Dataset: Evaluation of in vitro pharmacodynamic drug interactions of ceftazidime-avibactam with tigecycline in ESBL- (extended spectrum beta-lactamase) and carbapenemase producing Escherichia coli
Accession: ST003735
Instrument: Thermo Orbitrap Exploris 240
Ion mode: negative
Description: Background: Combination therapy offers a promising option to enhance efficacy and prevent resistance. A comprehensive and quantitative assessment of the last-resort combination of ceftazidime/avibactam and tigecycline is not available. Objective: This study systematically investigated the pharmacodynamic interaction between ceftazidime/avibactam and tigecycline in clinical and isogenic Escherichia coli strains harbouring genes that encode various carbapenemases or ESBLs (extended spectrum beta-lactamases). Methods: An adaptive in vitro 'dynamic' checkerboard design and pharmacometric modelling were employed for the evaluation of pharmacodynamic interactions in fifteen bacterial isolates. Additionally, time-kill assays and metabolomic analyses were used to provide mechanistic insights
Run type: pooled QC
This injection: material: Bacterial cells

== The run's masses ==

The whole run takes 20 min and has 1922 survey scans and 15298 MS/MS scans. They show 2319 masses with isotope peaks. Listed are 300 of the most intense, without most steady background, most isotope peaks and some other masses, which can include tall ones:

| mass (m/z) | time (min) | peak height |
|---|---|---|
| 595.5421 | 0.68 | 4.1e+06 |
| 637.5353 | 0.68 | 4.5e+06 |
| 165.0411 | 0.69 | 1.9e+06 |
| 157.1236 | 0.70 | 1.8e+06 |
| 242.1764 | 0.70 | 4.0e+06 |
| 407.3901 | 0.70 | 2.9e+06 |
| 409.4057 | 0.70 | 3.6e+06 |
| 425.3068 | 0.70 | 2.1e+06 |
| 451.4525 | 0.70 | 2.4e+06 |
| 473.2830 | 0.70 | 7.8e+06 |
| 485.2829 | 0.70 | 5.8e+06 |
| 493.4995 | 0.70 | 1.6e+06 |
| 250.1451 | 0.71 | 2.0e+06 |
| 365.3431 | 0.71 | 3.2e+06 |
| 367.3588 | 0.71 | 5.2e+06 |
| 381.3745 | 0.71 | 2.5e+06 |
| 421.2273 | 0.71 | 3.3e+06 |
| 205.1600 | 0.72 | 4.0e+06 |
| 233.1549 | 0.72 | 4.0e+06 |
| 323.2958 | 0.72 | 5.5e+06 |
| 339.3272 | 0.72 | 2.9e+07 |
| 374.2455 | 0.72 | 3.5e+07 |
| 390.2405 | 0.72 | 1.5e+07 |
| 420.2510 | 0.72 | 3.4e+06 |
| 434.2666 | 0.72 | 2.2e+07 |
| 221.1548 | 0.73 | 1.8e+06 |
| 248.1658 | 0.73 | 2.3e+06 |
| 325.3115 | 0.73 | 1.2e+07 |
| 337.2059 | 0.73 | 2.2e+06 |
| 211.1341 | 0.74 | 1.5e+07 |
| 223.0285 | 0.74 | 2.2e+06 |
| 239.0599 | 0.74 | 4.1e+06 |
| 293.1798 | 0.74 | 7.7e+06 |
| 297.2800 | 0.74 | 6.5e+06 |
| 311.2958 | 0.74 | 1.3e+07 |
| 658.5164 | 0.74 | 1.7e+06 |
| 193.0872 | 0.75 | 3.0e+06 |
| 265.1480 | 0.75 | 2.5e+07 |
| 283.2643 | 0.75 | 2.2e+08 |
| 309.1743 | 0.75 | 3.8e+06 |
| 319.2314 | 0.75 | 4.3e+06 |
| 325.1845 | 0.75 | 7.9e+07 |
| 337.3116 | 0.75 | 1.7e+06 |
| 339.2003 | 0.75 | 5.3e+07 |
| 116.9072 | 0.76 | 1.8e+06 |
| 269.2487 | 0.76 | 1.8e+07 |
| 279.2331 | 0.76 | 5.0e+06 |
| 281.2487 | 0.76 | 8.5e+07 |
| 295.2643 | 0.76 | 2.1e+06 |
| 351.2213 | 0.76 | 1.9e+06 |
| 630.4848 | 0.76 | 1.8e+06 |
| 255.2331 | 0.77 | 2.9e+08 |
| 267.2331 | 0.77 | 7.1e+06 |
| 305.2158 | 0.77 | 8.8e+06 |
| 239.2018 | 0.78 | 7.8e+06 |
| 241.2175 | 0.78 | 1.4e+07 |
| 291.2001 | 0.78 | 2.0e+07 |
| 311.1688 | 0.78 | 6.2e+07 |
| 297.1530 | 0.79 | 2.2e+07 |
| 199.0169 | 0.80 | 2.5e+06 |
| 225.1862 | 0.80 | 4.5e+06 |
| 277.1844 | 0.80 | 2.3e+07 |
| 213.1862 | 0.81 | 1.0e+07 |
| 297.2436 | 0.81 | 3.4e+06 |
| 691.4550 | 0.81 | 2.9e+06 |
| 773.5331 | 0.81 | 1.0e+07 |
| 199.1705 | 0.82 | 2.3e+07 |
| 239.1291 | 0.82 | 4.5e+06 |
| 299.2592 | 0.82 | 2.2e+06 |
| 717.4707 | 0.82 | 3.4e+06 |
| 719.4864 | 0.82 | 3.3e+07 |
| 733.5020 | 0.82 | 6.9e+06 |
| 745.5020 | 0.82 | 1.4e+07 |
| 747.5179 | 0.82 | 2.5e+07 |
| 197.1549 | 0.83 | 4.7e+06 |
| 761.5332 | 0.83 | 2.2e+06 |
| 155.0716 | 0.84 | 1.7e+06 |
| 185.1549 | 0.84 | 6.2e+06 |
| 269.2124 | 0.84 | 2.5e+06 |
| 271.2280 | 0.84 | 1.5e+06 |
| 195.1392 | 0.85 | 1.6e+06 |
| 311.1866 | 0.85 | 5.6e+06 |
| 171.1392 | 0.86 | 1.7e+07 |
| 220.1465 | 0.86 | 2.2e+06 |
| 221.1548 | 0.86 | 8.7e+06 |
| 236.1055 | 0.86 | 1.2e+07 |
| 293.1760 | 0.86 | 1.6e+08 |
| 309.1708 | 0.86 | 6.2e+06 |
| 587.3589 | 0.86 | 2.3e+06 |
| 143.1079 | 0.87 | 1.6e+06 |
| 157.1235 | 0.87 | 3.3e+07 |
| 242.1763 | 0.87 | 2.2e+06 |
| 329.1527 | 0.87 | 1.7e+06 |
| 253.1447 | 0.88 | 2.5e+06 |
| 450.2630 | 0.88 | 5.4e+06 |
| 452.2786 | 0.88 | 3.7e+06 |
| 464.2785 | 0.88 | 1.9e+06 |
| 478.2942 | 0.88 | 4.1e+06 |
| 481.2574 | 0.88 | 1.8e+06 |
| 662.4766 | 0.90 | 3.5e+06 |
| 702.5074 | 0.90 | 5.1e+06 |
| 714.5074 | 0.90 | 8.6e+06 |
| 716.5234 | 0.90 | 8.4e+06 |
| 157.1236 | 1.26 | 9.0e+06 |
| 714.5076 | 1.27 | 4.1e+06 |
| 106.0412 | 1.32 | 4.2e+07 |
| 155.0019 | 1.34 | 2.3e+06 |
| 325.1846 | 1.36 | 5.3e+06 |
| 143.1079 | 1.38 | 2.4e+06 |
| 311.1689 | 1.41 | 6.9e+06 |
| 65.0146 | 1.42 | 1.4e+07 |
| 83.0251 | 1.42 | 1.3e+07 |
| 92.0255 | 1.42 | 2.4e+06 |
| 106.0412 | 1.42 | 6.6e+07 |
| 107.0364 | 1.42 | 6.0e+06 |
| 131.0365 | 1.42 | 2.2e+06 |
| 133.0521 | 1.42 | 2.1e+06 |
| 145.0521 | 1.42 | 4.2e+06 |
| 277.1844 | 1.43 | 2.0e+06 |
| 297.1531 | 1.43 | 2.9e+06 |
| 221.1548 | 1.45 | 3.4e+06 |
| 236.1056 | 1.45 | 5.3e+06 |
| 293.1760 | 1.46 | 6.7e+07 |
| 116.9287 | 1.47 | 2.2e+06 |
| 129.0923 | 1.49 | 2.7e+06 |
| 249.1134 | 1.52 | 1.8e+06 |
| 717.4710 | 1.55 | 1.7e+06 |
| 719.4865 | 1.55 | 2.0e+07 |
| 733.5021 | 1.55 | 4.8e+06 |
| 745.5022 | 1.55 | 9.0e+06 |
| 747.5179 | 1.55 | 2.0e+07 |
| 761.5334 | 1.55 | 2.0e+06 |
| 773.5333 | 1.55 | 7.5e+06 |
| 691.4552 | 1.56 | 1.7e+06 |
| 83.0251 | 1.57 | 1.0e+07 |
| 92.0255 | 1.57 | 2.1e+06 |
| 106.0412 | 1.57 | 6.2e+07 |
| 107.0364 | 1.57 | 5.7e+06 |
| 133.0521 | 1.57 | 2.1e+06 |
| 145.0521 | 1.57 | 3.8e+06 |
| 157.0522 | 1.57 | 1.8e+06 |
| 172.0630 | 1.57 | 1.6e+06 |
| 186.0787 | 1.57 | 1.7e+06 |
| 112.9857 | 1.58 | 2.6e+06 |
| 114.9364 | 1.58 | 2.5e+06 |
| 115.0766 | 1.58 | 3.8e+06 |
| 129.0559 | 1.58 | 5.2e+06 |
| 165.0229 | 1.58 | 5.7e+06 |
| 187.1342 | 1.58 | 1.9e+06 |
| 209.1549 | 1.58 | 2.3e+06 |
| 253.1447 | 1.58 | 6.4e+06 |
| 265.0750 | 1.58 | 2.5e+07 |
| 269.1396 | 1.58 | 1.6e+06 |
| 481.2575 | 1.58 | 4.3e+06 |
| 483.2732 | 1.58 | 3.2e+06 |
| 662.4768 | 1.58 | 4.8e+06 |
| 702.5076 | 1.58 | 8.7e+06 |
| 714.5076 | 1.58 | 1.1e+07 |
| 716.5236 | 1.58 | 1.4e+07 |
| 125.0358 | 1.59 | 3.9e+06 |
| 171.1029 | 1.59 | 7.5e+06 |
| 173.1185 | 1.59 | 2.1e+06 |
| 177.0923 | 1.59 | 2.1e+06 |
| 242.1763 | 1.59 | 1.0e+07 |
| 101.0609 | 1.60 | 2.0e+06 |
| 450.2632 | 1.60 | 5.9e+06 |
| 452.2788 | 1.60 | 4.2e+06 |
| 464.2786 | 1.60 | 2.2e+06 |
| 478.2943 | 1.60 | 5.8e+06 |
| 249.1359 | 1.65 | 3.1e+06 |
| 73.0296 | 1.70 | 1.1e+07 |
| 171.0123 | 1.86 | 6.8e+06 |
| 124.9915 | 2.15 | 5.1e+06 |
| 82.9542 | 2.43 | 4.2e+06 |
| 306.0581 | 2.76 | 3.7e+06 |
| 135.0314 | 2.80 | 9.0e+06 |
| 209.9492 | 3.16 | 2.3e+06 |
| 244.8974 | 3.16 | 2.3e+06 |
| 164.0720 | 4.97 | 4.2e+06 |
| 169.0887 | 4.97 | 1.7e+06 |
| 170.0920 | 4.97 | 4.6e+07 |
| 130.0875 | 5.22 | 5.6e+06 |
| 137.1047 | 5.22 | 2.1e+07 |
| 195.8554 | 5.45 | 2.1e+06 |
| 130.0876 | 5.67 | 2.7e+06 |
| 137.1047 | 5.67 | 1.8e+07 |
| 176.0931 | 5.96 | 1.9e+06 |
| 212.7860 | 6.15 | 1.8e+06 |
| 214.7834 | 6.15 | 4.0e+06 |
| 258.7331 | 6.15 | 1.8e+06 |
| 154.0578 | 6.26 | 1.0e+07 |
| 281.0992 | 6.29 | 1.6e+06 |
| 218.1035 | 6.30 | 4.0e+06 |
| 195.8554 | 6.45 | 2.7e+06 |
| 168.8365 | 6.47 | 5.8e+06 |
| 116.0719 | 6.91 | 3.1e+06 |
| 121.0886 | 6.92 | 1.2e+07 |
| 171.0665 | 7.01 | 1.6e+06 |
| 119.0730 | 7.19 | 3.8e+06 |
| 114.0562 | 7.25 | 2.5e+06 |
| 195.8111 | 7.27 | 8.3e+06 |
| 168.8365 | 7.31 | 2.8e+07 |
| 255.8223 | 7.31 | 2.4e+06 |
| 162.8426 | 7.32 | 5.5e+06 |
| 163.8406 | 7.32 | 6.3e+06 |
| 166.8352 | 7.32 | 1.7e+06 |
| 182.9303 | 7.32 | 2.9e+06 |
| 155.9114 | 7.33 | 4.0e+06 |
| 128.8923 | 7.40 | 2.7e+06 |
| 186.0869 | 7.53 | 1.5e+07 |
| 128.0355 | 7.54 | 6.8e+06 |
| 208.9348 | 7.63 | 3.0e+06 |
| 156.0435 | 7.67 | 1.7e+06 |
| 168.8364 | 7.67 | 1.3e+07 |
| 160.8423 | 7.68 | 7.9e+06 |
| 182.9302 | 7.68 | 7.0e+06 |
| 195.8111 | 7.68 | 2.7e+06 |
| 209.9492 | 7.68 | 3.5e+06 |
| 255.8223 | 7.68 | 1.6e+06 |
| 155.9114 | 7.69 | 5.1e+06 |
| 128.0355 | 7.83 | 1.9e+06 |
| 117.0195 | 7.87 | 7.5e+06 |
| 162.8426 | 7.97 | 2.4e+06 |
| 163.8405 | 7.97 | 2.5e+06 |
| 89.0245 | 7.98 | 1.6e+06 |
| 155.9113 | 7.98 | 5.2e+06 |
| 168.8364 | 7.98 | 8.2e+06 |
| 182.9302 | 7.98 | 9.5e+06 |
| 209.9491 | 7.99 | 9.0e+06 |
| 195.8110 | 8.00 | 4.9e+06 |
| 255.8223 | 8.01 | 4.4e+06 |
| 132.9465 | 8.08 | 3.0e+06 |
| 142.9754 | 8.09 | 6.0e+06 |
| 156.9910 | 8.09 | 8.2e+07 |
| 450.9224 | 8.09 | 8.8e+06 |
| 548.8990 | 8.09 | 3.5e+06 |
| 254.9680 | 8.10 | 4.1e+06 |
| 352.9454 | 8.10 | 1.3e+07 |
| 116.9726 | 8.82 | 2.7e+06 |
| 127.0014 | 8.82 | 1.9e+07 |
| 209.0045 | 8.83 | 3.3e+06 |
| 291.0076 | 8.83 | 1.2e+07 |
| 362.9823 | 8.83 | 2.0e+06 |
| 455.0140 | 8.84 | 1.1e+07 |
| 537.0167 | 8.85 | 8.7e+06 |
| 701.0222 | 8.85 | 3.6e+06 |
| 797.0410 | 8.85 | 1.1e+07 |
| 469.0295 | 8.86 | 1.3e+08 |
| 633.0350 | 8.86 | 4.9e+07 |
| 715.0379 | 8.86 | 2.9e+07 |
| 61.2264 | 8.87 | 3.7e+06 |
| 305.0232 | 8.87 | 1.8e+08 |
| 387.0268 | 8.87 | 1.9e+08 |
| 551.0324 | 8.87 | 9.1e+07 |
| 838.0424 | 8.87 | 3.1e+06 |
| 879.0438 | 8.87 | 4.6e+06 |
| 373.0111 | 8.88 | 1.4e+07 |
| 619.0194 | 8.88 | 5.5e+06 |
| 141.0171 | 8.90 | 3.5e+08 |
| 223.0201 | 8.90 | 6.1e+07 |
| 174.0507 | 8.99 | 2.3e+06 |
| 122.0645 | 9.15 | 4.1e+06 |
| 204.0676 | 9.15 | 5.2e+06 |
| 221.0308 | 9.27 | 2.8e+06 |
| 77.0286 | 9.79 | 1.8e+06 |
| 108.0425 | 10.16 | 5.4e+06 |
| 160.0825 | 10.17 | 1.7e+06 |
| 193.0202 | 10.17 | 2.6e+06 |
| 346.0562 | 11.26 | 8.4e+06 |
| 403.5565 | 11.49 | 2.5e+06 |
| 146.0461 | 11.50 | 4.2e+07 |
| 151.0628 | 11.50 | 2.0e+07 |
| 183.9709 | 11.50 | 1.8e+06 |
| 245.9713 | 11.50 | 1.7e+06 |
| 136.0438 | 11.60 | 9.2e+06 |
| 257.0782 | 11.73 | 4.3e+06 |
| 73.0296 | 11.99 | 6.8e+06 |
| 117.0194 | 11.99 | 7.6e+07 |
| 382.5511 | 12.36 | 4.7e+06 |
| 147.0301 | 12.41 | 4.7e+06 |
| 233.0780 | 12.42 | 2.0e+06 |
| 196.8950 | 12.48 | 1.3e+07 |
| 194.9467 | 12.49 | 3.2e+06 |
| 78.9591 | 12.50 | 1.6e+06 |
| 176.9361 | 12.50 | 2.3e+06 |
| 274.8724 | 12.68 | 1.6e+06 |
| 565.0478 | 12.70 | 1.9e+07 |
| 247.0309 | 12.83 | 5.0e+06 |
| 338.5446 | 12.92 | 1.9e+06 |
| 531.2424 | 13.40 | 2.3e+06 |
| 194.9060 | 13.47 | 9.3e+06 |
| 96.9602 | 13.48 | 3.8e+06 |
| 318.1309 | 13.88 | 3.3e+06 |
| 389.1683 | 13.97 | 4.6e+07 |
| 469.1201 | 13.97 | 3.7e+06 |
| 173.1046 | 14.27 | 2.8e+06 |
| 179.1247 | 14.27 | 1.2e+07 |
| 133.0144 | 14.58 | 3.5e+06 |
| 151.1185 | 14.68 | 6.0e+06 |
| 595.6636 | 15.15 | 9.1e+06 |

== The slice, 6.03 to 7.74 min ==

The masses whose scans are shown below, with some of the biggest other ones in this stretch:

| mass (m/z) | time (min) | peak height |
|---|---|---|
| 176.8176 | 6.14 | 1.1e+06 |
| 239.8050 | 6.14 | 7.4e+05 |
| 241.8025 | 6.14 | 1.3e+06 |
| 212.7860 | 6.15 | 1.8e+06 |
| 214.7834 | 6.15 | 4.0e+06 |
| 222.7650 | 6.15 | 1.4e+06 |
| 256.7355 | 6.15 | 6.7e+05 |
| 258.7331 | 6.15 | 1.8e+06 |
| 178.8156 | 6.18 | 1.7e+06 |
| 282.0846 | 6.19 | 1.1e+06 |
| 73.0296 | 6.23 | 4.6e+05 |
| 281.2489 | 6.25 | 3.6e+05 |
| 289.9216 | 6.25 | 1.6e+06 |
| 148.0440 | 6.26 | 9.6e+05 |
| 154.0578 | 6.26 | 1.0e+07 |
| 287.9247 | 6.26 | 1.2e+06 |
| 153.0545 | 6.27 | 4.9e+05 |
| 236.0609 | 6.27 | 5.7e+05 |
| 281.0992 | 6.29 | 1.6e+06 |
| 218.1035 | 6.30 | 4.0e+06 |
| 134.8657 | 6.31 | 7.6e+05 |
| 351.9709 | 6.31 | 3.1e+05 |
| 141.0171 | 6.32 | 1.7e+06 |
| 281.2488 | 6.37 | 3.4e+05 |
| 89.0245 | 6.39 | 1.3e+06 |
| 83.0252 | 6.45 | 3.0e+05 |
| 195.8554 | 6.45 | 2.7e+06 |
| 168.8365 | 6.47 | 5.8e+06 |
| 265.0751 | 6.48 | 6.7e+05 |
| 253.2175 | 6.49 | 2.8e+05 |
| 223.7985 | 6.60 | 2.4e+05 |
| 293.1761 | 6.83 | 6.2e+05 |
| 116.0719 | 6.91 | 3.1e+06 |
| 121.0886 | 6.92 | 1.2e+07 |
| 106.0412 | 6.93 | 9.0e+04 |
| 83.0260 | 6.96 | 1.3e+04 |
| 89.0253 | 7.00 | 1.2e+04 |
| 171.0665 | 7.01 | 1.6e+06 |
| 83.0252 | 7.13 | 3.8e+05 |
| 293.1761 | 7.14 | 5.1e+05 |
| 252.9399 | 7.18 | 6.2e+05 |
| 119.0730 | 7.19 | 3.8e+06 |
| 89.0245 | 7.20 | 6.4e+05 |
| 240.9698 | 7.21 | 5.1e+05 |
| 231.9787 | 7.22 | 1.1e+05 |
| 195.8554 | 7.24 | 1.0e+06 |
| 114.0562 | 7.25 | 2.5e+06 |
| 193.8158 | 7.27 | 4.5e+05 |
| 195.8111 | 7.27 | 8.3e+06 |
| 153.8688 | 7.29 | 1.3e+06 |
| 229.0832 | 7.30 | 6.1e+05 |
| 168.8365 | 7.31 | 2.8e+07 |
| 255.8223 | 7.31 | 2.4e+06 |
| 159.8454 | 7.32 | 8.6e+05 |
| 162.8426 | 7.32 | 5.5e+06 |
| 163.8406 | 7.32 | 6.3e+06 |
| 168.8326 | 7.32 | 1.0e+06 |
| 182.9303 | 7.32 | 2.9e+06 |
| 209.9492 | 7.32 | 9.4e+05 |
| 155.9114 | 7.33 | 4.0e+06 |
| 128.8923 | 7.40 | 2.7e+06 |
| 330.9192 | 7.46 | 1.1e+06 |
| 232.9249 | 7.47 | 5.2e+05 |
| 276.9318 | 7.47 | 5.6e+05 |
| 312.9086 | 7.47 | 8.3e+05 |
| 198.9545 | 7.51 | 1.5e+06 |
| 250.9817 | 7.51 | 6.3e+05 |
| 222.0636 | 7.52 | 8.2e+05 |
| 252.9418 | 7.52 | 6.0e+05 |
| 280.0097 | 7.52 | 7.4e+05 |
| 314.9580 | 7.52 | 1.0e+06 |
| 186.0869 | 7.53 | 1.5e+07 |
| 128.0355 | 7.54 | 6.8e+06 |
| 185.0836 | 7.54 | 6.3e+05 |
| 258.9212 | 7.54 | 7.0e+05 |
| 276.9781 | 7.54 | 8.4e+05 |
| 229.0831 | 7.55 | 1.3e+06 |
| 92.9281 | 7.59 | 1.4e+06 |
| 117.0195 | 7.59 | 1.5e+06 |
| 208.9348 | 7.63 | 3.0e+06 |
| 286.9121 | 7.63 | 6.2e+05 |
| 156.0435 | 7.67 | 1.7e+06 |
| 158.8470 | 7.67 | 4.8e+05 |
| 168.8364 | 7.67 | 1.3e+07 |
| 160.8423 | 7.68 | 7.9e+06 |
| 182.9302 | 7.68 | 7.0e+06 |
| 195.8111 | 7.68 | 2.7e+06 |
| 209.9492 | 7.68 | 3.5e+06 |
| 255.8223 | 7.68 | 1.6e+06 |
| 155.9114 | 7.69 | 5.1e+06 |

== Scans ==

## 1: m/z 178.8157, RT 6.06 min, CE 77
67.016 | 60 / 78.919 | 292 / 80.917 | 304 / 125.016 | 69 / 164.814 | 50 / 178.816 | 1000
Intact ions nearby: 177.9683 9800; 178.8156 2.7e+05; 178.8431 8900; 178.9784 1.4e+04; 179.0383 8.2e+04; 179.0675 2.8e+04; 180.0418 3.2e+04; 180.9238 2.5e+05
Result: Likely inorganic or metal-containing ion.

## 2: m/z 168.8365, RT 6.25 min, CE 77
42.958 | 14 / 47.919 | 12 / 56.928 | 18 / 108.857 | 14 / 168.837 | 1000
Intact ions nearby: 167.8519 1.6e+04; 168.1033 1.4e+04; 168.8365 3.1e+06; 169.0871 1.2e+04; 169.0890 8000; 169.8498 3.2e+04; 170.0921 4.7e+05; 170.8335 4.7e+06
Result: Likely inorganic or metal-containing ion.

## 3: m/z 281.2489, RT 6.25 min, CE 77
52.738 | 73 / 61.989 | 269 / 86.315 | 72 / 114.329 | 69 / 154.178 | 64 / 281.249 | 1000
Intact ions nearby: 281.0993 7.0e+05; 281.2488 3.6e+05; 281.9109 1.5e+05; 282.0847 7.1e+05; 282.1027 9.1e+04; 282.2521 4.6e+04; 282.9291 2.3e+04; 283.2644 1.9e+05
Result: Composition C18H33O2-; not identified further. A better scan would help confirm this. The spectrum may be mixed.

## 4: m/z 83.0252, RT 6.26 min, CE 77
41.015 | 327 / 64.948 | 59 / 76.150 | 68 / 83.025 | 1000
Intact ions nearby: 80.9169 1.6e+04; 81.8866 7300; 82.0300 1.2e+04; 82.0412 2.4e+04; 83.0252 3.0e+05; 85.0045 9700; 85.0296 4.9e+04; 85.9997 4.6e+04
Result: C3H3N2O-; most likely C3H4N2O as [M-H]-. No structure assigned. A better scan would help confirm this.
Possible structures for C3H4N2O [M-H]- (probability):
  N-cyanoacetamide, CC(=O)NC#N, p=31%
  1,3-Dihydroimidazol-2-one, O=c1[nH]cc[nH]1, p=4%
  not listed, p=65%

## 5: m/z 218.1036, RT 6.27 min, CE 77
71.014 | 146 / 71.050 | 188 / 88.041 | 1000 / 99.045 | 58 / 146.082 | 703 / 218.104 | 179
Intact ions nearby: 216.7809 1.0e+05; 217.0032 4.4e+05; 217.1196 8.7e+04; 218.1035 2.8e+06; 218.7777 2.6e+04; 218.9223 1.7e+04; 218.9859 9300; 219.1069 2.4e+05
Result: pantothenic acid, C9H17NO5, [M-H]-, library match (level 2). SMILES OCC(C)(C)C(O)C(=O)NCCC(=O)O Isomers are not excluded. Belongs to Organic oxygen compounds / Organooxygen compounds.
Peak formulas, by exact mass:
  m/z 71.014 C3H3O2- loss of C6H13NO3
  m/z 71.050 C4H7O- (*C(C)(C)CO)
  m/z 88.041 C3H6NO2- loss of C6H10O3
  m/z 99.045 C5H7O2- loss of C4H9NO3
  m/z 146.082 C6H12NO3- (*NC(=O)C(O)C(C)(C)CO)
  m/z 218.104 precursor

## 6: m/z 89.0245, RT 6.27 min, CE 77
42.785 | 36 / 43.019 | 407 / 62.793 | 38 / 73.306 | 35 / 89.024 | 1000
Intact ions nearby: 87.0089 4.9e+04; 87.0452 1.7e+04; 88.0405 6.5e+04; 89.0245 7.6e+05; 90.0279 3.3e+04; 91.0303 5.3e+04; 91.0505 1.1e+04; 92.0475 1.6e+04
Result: Composition C3H5O3-; not identified further. A better scan would help confirm this.
Peak formulas, by exact mass:
  m/z 43.019 C2H3O- loss of CH2O2
  m/z 89.024 precursor

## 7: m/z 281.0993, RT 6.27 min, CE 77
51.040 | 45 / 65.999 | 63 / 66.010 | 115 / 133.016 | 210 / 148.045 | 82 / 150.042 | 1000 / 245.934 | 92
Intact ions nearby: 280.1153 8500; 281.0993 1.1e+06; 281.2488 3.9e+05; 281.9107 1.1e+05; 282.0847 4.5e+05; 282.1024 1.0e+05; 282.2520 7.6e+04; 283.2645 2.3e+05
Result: Comes out with scan 5, and together they fit one molecule, C9H17NO5, as [M-H]- there and [M+NO3]- here. The ion is then C9H17N2O8-.

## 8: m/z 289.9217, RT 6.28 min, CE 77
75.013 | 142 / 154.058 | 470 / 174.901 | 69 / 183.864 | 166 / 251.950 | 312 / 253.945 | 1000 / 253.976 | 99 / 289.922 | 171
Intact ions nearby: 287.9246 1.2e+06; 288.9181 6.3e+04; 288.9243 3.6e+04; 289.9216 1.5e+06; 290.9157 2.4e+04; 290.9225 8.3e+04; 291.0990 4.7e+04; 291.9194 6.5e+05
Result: Likely inorganic or metal-containing ion.

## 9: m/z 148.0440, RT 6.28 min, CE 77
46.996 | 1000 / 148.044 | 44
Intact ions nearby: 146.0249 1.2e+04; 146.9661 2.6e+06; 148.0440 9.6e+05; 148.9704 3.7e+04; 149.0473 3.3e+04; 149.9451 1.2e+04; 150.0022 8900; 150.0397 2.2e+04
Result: Tentatively Methionine, CSCCC(N)C(=O)O (C5H11NO2S, [M-H]-). A better scan would help confirm this.
Peak formulas, by exact mass:
  m/z 46.996 CH3S- loss of C4H7NO2
  m/z 148.044 precursor
Possible structures for C5H11NO2S [M-H]- (probability):
  Methionine, CSCCC(N)C(=O)O, p=61%
  not listed, p=39%

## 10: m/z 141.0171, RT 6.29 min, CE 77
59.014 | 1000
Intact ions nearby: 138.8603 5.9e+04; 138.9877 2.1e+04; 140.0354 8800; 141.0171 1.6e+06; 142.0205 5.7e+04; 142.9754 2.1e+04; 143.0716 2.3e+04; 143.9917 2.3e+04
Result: Tentative composition C4H6NaO4-. Another ion of the same compound would help confirm this.
Peak formulas, by exact mass:
  m/z 59.014 C2H3O2- loss of C2H3NaO2

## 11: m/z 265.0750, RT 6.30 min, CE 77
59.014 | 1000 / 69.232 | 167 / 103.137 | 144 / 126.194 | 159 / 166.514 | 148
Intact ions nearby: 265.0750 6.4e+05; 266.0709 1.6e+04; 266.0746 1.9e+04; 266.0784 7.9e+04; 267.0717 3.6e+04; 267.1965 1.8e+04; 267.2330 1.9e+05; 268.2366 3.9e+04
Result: Tentative composition C10H17O6S-. A better scan would help confirm this.
Peak formulas, by exact mass:
  m/z 59.014 C2H3O2-

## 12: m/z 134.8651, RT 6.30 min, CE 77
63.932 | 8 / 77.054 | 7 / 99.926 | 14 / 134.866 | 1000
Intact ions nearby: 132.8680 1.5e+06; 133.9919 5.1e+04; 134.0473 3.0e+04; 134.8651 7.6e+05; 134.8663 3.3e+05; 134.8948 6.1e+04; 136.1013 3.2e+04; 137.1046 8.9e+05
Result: Likely inorganic or metal-containing ion. A better scan would help confirm this.

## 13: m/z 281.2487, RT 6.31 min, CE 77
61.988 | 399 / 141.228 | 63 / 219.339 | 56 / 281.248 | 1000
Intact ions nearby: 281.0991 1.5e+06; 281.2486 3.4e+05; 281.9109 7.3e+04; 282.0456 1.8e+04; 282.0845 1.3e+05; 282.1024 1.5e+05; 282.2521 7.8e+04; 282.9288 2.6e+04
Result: Composition C18H33O2-; not identified further. A better scan would help confirm this. The spectrum may be mixed.

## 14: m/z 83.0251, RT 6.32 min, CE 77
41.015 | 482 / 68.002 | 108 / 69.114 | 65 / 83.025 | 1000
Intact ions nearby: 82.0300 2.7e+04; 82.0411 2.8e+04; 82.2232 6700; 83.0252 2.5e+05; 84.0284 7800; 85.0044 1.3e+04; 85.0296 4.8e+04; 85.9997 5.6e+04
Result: C3H3N2O-; most likely C3H4N2O as [M-H]-. No structure assigned.
Peak formulas, by exact mass:
  m/z 68.002 C2N2O-•
  m/z 83.025 precursor
Possible structures for C3H4N2O [M-H]- (probability):
  N-cyanoacetamide, CC(=O)NC#N, p=43%
  not listed, p=57%

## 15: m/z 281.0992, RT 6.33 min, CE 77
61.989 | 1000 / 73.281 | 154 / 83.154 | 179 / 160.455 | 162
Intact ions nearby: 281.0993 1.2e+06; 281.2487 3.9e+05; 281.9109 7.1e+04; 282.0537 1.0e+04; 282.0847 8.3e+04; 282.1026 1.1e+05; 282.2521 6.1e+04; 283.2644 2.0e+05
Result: Elutes with scan 5, and together they fit one molecule, C9H17NO5, as [M-H]- there and [M+NO3]- here. So this ion is probably C9H17N2O8-.

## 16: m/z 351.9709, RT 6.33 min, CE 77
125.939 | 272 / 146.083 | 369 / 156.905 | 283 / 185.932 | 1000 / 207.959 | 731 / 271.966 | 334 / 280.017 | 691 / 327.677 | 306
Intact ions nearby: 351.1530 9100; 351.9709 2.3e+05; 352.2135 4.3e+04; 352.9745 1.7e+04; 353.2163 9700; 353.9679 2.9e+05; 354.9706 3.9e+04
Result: Likely inorganic or metal-containing ion.

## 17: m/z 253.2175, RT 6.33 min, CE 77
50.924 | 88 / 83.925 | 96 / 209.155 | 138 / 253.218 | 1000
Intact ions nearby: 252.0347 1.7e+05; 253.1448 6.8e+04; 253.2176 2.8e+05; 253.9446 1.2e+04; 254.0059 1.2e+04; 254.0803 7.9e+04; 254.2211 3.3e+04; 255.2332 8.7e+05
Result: Tentatively the lipid FA 16:1 (C16H30O2, [M-H]-).

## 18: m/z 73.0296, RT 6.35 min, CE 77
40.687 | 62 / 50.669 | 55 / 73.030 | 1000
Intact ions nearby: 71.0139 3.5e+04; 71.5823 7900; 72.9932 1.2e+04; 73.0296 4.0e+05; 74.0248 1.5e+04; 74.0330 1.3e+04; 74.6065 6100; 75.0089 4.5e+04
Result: Tentative composition C3H5O2-. A better scan would help confirm this.

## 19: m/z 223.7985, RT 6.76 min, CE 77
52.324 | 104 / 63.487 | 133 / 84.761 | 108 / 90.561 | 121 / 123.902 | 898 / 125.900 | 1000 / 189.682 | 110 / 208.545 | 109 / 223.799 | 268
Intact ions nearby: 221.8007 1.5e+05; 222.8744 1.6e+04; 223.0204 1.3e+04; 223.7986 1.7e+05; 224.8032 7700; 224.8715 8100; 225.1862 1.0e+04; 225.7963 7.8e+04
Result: Likely inorganic or metal-containing ion. A better scan would help confirm this.

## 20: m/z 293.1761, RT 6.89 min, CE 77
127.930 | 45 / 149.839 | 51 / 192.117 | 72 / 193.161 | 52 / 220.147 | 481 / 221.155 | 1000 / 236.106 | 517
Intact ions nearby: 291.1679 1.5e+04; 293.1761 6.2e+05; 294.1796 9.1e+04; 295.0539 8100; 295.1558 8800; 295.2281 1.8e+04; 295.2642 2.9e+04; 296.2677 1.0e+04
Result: Formula only (level 4): ion C17H25O4-; adduct uncertain.
Peak formulas, by exact mass:
  m/z 193.161 C13H21O- loss of C4H4O3
  m/z 220.147 C14H20O2-•
  m/z 221.155 C14H21O2- loss of C3H4O2
  m/z 236.106 C13H16O4-•

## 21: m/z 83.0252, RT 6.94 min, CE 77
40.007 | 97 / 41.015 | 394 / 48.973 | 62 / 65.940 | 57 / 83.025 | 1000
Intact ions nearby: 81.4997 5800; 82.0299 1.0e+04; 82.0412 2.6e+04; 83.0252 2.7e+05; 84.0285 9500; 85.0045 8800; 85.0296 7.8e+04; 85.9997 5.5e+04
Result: Composition C3H3N2O-; not identified further.
Possible structures for C3H4N2O [M-H]- (probability):
  1,3-Dihydroimidazol-2-one, O=c1[nH]cc[nH]1, p=28%
  4H-1,3-oxazol-5-imine, N=C1CN=CO1, p=5%
  Cyanoacetamide, N#CCC(N)=O, p=4%
  not listed, p=63%

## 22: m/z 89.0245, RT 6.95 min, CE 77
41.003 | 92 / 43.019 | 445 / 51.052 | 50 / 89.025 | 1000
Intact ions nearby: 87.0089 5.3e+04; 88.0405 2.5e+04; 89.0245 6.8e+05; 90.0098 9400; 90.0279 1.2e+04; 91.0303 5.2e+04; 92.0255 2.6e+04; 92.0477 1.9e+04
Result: Composition C3H5O3-; not identified further. Likely class: Hydroxy acids and derivatives.
Peak formulas, by exact mass:
  m/z 41.003 C2HO- loss of CH4O2
  m/z 43.019 C2H3O- loss of CH2O2
  m/z 89.025 precursor

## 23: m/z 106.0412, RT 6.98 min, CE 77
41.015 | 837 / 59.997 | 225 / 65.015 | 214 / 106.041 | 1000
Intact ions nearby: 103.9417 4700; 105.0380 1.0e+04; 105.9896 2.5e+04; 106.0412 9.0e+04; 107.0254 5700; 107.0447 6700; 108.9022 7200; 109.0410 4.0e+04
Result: C5H4N3-; most likely C5H5N3 as [M-H]-. No structure assigned.
Peak formulas, by exact mass:
  m/z 65.015 C3HN2- loss of C2H3N
  m/z 106.041 precursor

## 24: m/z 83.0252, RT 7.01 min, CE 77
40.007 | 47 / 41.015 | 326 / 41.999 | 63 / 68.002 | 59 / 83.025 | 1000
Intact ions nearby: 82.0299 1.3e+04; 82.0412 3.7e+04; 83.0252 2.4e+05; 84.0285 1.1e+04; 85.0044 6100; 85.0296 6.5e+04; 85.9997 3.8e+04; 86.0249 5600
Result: C3H3N2O-; most likely C3H4N2O as [M-H]-. No structure assigned.
Peak formulas, by exact mass:
  m/z 41.999 CNO- loss of C2H3N
  m/z 68.002 C2N2O-•
  m/z 83.025 precursor
Possible structures for C3H4N2O [M-H]- (probability):
  N-cyanoacetamide, CC(=O)NC#N, p=43%
  not listed, p=57%

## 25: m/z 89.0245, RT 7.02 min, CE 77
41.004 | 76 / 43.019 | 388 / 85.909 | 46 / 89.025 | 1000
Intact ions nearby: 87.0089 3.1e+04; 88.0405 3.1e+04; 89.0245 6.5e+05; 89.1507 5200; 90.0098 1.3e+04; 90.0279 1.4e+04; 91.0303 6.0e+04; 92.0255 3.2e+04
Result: Composition C3H5O3-; not identified further.
Peak formulas, by exact mass:
  m/z 41.004 C2HO- loss of CH4O2
  m/z 43.019 C2H3O- loss of CH2O2
  m/z 89.025 precursor

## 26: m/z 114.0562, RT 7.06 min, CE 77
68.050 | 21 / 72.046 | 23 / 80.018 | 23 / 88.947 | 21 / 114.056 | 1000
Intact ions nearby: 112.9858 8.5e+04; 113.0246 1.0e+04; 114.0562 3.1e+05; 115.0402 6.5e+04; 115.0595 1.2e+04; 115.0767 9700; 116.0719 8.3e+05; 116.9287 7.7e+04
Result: Composition C5H8NO2-; not identified further.
Peak formulas, by exact mass:
  m/z 68.050 C4H6N- loss of CH2O2
  m/z 72.046 C3H6NO- loss of C2H2O
  m/z 114.056 precursor

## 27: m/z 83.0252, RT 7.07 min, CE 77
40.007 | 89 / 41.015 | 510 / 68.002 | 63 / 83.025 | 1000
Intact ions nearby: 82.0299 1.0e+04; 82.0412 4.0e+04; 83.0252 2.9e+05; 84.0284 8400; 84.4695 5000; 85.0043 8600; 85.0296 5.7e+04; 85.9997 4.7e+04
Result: C3H3N2O-; most likely C3H4N2O as [M-H]-. No structure assigned.
Peak formulas, by exact mass:
  m/z 68.002 C2N2O-•
  m/z 83.025 precursor
Possible structures for C3H4N2O [M-H]- (probability):
  N-cyanoacetamide, CC(=O)NC#N, p=43%
  not listed, p=57%

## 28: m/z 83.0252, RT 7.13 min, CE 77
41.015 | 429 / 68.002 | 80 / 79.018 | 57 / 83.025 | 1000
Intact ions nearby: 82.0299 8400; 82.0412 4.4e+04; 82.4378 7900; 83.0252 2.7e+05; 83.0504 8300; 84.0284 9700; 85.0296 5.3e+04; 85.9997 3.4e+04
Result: C3H3N2O-; most likely C3H4N2O as [M-H]-. No structure assigned.
Peak formulas, by exact mass:
  m/z 68.002 C2N2O-•
  m/z 83.025 precursor
Possible structures for C3H4N2O [M-H]- (probability):
  N-cyanoacetamide, CC(=O)NC#N, p=14%
  not listed, p=86%

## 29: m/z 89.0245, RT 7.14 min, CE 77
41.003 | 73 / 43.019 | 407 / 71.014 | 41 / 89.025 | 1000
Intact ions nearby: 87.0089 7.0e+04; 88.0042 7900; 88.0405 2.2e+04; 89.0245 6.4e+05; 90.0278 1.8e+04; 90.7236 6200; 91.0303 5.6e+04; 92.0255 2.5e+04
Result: Composition C3H5O3-; not identified further.
Peak formulas, by exact mass:
  m/z 41.003 C2HO- loss of CH4O2
  m/z 43.019 C2H3O- loss of CH2O2
  m/z 71.014 C3H3O2- loss of H2O
  m/z 89.025 precursor

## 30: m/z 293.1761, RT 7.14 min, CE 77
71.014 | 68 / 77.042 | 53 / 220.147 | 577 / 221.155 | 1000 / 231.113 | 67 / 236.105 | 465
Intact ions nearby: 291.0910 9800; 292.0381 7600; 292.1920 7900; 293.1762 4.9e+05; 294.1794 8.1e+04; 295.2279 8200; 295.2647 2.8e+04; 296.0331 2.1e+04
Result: Formula only (level 4): ion C17H25O4-; adduct uncertain.
Peak formulas, by exact mass:
  m/z 71.014 C3H3O2-
  m/z 220.147 C14H20O2-•
  m/z 221.155 C14H21O2- loss of C3H4O2
  m/z 236.105 C13H16O4-•

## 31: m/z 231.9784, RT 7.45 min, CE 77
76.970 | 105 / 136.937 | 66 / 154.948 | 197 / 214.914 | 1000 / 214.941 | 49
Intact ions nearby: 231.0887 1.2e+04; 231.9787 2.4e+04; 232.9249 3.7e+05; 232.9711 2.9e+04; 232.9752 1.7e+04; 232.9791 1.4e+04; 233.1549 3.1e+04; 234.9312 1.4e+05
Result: Likely inorganic or metal-containing ion.

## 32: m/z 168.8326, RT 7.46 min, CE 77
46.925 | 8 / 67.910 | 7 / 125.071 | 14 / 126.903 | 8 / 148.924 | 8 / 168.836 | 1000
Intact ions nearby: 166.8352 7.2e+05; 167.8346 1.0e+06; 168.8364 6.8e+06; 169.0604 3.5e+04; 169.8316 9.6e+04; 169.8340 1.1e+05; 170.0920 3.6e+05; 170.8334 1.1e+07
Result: Likely inorganic or metal-containing ion. The spectrum may be mixed.

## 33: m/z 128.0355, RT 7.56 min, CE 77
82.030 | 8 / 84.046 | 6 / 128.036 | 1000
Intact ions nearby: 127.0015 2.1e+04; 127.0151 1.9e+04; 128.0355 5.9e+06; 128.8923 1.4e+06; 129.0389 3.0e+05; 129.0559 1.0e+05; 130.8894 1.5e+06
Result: Composition C5H6NO3-; not identified further. Likely class: Carboxylic acids and derivatives.
Peak formulas, by exact mass:
  m/z 82.030 C4H4NO- loss of CH2O2
  m/z 84.046 C4H6NO- loss of CO2
  m/z 128.036 precursor

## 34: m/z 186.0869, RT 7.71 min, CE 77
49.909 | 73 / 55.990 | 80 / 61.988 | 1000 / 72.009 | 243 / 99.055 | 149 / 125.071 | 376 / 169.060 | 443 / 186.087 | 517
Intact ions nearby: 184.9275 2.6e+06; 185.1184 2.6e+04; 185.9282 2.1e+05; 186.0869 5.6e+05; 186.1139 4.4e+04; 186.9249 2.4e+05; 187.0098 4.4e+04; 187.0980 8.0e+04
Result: Mass differences fit NH3 to 169.060.

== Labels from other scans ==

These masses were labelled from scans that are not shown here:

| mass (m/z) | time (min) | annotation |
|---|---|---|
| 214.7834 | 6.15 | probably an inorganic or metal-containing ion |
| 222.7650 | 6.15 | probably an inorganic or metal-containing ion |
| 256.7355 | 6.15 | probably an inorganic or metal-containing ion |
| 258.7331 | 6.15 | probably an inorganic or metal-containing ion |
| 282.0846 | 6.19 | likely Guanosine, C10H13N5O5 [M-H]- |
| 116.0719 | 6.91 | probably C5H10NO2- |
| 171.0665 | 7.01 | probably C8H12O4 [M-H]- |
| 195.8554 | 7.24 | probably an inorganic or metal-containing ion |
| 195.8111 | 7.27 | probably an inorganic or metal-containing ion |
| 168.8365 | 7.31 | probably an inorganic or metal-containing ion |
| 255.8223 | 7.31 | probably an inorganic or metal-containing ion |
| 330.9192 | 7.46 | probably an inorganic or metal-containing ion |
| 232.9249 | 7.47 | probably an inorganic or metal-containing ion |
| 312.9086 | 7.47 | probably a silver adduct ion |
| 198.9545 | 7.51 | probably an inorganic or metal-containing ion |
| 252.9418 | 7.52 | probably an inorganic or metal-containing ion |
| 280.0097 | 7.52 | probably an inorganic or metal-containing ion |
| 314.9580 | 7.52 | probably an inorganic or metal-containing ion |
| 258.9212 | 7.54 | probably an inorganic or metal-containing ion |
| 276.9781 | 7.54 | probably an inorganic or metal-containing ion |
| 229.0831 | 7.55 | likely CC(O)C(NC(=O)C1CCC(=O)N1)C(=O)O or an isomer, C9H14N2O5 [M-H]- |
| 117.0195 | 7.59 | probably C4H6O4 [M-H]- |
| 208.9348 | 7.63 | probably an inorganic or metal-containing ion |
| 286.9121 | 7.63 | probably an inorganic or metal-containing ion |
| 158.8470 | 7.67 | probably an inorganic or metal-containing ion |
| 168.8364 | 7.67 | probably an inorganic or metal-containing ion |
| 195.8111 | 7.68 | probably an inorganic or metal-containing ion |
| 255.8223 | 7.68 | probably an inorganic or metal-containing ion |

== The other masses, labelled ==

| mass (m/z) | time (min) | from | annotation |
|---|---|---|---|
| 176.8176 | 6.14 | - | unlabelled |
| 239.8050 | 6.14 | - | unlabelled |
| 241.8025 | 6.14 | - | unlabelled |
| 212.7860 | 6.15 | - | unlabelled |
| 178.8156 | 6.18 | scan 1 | probably an inorganic or metal-containing ion |
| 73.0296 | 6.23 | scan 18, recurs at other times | tentatively C3H5O2- (perhaps background, or a peak's tail) |
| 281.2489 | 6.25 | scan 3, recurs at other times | probably C18H33O2- (the spectrum may be mixed) (perhaps background, or a peak's tail) |
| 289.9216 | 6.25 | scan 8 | probably an inorganic or metal-containing ion |
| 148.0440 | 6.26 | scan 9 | tentatively Methionine, C5H11NO2S [M-H]- |
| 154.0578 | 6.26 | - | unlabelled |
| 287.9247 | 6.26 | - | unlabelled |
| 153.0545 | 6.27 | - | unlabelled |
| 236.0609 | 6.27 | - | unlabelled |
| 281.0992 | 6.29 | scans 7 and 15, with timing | probably [M+NO3]- of the molecule that gives 218.1035 (putatively pantothenic acid) |
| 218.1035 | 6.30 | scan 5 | putatively pantothenic acid, C9H17NO5 [M-H]- |
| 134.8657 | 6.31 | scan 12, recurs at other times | probably an inorganic or metal-containing ion (perhaps background, or a peak's tail) |
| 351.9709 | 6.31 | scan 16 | probably an inorganic or metal-containing ion |
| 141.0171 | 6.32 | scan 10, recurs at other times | tentatively C4H6NaO4- (perhaps background, or a peak's tail) |
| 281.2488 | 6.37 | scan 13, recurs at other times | probably C18H33O2- (the spectrum may be mixed) (perhaps background, or a peak's tail) |
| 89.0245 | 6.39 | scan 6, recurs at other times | probably C3H5O3- (perhaps background, or a peak's tail) |
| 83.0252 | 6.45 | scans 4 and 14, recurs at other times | probably C3H4N2O [M-H]- (perhaps background, or a peak's tail) |
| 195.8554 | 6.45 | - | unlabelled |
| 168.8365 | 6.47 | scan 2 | probably an inorganic or metal-containing ion |
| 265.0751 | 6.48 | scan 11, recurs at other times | tentatively C10H17O6S- (perhaps background, or a peak's tail) |
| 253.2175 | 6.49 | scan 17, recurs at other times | tentatively FA 16:1, C16H30O2 [M-H]- (perhaps background, or a peak's tail) |
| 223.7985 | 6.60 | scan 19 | probably an inorganic or metal-containing ion |
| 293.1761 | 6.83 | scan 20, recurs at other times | C17H25O4- (perhaps background, or a peak's tail) |
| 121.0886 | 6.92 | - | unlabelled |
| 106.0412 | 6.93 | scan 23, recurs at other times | probably C5H5N3 [M-H]- (perhaps background, or a peak's tail) |
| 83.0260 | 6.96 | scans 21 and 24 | probably C3H4N2O [M-H]- |
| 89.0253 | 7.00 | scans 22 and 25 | C3H5O3- |
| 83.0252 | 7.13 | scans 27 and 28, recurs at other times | probably C3H4N2O [M-H]- (perhaps background, or a peak's tail) |
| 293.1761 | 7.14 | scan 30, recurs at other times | C17H25O4- (perhaps background, or a peak's tail) |
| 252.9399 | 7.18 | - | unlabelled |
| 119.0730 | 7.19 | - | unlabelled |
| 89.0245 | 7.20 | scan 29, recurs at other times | C3H5O3- (perhaps background, or a peak's tail) |
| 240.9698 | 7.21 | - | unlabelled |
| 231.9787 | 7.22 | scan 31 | probably an inorganic or metal-containing ion |
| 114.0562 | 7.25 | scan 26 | C5H8NO2- |
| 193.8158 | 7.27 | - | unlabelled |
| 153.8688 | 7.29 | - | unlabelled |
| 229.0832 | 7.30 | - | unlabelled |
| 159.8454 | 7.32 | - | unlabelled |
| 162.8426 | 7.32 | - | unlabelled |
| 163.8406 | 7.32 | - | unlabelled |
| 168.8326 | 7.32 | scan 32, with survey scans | probably an isotope peak of 166.8352 |
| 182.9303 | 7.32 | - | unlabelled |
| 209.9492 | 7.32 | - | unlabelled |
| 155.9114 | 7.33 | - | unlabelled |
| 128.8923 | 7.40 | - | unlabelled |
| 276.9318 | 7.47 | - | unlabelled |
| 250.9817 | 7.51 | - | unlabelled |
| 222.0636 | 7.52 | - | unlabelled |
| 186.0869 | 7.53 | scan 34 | unlabelled |
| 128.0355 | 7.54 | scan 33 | C5H6NO3- |
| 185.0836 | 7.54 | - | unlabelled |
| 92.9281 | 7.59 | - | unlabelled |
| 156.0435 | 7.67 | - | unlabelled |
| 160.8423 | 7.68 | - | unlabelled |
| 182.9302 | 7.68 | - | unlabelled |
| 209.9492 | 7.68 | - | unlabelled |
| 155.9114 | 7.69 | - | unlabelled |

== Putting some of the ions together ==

- At 6.30 min, 2 masses probably come from one molecule, putatively pantothenic acid (C9H17NO5): 218.1035 [M-H]- and 281.0992 [M+NO3]-.